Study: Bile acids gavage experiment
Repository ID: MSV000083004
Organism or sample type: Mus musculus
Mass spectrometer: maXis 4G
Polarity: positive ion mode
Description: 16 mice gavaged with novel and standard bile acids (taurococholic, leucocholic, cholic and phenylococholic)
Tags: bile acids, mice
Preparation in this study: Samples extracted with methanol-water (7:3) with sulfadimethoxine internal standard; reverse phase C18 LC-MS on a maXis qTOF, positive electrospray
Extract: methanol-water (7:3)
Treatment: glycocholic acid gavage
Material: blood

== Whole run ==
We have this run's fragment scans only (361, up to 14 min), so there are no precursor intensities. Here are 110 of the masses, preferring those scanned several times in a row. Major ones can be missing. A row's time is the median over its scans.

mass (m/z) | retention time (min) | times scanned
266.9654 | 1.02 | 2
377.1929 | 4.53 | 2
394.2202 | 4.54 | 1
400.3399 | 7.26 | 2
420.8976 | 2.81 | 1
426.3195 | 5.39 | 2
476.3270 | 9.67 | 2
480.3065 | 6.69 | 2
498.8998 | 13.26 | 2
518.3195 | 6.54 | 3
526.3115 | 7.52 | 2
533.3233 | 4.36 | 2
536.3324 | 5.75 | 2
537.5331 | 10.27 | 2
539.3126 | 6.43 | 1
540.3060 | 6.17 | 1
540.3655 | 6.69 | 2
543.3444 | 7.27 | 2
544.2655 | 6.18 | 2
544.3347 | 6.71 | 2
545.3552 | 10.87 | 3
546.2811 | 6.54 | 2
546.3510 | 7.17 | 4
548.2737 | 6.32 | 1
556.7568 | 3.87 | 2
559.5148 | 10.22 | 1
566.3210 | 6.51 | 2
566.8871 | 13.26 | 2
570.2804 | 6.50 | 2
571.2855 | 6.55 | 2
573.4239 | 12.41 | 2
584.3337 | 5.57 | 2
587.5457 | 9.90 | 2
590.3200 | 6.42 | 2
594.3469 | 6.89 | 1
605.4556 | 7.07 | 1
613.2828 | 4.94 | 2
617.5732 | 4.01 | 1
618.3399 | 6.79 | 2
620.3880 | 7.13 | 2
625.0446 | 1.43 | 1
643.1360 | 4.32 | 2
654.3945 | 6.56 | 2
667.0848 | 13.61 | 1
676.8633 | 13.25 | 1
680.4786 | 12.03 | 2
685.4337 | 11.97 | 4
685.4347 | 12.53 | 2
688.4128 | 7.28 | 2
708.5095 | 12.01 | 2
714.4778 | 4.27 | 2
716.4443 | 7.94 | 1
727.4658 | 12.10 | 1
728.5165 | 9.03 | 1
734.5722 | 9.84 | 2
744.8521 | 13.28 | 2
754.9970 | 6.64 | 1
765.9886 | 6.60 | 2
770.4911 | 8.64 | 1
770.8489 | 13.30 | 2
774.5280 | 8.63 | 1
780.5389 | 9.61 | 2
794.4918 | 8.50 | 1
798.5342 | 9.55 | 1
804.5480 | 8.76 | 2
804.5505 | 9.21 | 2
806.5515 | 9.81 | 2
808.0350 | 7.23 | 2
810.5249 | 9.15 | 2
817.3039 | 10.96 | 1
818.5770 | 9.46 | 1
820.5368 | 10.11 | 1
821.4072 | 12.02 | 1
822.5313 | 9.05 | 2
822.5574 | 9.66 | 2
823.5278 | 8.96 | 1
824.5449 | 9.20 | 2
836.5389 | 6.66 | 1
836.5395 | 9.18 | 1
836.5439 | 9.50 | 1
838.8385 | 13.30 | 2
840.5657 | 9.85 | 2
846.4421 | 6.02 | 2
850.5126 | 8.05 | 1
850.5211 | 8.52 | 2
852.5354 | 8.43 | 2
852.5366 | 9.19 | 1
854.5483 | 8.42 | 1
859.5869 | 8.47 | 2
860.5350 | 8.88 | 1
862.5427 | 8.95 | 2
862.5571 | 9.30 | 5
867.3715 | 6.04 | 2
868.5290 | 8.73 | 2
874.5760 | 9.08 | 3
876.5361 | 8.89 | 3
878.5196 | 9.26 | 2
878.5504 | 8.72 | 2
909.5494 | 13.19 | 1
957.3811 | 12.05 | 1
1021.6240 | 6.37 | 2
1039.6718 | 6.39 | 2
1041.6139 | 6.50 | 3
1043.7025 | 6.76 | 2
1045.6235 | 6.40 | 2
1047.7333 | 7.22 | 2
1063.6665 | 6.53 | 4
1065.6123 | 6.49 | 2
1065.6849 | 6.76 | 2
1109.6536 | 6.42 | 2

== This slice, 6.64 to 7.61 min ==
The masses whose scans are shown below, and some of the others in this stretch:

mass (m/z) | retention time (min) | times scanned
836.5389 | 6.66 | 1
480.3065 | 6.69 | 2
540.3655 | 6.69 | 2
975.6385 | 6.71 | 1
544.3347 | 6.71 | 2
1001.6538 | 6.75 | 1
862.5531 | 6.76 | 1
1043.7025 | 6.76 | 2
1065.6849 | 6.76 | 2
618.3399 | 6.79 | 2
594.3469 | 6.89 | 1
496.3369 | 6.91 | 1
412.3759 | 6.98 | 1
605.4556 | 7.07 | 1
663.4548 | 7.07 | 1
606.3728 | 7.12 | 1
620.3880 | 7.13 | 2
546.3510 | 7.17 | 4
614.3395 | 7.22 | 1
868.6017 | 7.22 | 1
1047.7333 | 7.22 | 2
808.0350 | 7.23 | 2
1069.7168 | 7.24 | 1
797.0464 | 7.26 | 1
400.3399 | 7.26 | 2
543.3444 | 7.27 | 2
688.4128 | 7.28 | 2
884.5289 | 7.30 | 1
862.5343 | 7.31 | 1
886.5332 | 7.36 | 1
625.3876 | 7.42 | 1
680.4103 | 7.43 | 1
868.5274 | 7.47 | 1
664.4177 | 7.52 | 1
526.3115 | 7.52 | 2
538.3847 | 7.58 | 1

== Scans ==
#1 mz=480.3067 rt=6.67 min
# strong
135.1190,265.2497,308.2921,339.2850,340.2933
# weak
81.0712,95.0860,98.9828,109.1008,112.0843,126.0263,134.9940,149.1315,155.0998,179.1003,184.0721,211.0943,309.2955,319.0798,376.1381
Ion formula C23H47NO7P+; adduct and structure open. This scan alone may not settle the call.

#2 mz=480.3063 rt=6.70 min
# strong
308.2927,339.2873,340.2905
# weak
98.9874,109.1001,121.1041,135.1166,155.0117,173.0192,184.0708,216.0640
Ion formula C23H47NO7P+; adduct and structure open.

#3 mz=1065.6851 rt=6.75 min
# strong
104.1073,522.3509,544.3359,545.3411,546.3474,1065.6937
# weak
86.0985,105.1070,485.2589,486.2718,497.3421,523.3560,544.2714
Ion formula C52H104N2NaO14P2+; adduct and structure open. Some main peaks are unassigned, so the spectrum may be mixed.

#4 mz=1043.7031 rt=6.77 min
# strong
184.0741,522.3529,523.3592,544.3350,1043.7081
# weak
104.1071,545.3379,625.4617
Ion formula C52H105N2O14P2+; adduct and structure open. Some main peaks are unassigned, so the spectrum may be mixed.

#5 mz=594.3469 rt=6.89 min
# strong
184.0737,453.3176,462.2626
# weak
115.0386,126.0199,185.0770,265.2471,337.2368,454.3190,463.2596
Ion formula probably C30H54NNaO7P+. This scan alone may not settle the call.

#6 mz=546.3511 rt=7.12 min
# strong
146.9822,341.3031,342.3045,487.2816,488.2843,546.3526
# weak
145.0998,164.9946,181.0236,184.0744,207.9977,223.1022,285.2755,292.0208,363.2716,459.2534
Mass differences fit C3H9N to 487.2816. Probably LPC 18:0, C26H54NO7P, as [M+Na]+.

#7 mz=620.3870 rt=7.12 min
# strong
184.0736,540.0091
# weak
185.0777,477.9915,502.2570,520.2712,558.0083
Ion formula probably C31H59NO9P+.

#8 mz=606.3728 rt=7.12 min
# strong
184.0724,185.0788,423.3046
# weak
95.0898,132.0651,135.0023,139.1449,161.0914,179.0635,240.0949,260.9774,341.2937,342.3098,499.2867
Ion formula probably C30H57NO9P+. Class: Glycerophospholipids.

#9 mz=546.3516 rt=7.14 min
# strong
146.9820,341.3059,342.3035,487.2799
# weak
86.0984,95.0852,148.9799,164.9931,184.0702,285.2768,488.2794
Mass differences fit C3H9N to 487.2799. Probably LPC 18:0, C26H54NO7P, as [M+Na]+.

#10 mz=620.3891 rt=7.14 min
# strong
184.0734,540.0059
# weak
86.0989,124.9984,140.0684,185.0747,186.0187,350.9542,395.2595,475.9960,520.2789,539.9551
Likely formula C31H58NO9P ([M+H]+, ion C31H59NO9P+). Class: Glycerophospholipids.

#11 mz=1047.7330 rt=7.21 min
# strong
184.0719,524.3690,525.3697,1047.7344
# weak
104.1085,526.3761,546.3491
Elutes with scan 6, and together they fit one molecule, C26H54NO7P, as [M+Na]+ there and [2M+H]+ here. The ion is then C52H109N2O14P2+.

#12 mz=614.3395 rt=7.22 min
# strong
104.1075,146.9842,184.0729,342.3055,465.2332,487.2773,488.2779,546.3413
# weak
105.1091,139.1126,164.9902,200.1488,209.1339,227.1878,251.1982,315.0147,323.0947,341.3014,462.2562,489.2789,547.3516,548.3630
Ion formula probably C29H54NNaO9P+. This ion alone may not settle the call.

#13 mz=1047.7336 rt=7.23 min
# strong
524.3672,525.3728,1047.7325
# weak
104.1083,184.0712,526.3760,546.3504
Comes out with scan 6, and the two masses fit one molecule, C26H54NO7P, as [M+Na]+ there and [2M+H]+ here. So this ion is probably C52H109N2O14P2+.

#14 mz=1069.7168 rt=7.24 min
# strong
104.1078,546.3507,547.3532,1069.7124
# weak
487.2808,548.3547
Elutes with scan 6, and together they fit one molecule, C26H54NO7P, as [M+Na]+ there and [2M+Na]+ here. The ion is then C52H108N2NaO14P2+.

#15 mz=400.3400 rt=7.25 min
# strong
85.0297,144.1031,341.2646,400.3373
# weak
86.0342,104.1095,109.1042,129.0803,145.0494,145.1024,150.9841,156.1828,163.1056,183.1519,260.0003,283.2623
Ion formula C23H46NO4+; adduct and structure open.

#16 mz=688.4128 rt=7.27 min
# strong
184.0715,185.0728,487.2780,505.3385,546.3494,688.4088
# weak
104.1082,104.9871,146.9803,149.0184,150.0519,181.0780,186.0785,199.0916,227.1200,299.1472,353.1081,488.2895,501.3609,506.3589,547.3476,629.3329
Ion formula probably C33H64NNaO10P+. Class: Glycerophospholipids. This ion alone may not settle the call.

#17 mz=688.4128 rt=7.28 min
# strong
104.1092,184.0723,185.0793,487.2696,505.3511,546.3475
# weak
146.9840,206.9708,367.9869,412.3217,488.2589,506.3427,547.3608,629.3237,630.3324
Ion formula probably C35H63NO10P+.

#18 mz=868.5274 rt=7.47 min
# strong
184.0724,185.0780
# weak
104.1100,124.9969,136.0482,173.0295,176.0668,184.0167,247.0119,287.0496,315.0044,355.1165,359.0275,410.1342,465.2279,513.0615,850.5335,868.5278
Ion formula probably C46H79NO12P+.

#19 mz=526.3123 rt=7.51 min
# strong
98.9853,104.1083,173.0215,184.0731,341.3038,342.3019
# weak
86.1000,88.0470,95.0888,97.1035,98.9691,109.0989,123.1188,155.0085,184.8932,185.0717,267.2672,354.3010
A weak lead: LPS 18:0, C24H48NO9P, [M+H]+.

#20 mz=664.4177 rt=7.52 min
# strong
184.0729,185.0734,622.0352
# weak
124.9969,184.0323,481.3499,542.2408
Likely formula C33H62NO10P ([M+H]+, ion C33H63NO10P+). This scan alone may not settle the call.

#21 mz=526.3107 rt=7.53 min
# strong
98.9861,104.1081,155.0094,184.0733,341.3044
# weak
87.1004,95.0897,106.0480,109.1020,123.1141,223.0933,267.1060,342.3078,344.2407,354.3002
A weak lead: LPS 18:0, C24H48NO9P, [M+H]+.

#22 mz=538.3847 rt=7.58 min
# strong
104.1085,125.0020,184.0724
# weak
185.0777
lysophosphatidylcholine; LPC 19:0; C27H56NO7P; [M+H]+. Branching and the place of the chain on the backbone are not determined.

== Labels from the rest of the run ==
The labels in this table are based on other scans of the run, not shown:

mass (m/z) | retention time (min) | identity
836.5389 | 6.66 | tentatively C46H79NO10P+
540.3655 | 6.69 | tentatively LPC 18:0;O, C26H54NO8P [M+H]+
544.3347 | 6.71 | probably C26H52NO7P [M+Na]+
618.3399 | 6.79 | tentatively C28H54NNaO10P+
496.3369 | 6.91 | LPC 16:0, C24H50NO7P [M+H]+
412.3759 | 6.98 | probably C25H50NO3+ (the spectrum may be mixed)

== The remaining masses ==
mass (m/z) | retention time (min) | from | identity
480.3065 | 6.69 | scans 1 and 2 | probably C23H47NO7P+
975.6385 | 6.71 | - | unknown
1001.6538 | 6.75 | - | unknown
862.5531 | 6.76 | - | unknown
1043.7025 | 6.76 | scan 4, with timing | probably [2M+H]+ of the molecule that gives 544.3347 (C26H52NO7P)
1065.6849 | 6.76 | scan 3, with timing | probably [2M+Na]+ of the molecule that gives 544.3347 (C26H52NO7P)
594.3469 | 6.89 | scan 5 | tentatively C30H54NNaO7P+
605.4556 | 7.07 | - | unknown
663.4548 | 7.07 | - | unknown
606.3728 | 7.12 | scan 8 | tentatively C30H57NO9P+
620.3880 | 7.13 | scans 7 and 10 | probably C31H58NO9P [M+H]+
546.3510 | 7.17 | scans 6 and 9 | likely LPC 18:0, C26H54NO7P [M+Na]+
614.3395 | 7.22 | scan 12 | tentatively C29H54NNaO9P+
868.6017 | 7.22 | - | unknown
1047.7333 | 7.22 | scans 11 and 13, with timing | probably [2M+H]+ of the molecule that gives 546.3510 (likely LPC 18:0)
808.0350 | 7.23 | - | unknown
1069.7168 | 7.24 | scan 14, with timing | probably [2M+Na]+ of the molecule that gives 546.3510 (likely LPC 18:0)
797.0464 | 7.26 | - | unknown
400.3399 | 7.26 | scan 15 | C23H46NO4+
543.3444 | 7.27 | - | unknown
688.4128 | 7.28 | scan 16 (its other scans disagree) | tentatively C33H64NNaO10P+
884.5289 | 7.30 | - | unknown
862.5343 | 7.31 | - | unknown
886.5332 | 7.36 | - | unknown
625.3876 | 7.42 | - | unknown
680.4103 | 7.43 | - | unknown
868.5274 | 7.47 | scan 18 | tentatively C46H79NO12P+
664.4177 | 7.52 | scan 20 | probably C33H62NO10P [M+H]+
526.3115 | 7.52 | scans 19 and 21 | tentatively LPS 18:0, C24H48NO9P [M+H]+
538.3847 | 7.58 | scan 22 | LPC 19:0, C27H56NO7P [M+H]+

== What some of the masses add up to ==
- At 6.71 min, 3 masses probably come from one molecule, C26H52NO7P: 544.3347 [M+Na]+, 1043.7025 [2M+H]+ and 1065.6849 [2M+Na]+.
- At 7.17 min, 3 masses probably come from one molecule, likely LPC 18:0 (C26H54NO7P): 546.3510 [M+Na]+, 1047.7333 [2M+H]+ and 1069.7168 [2M+Na]+.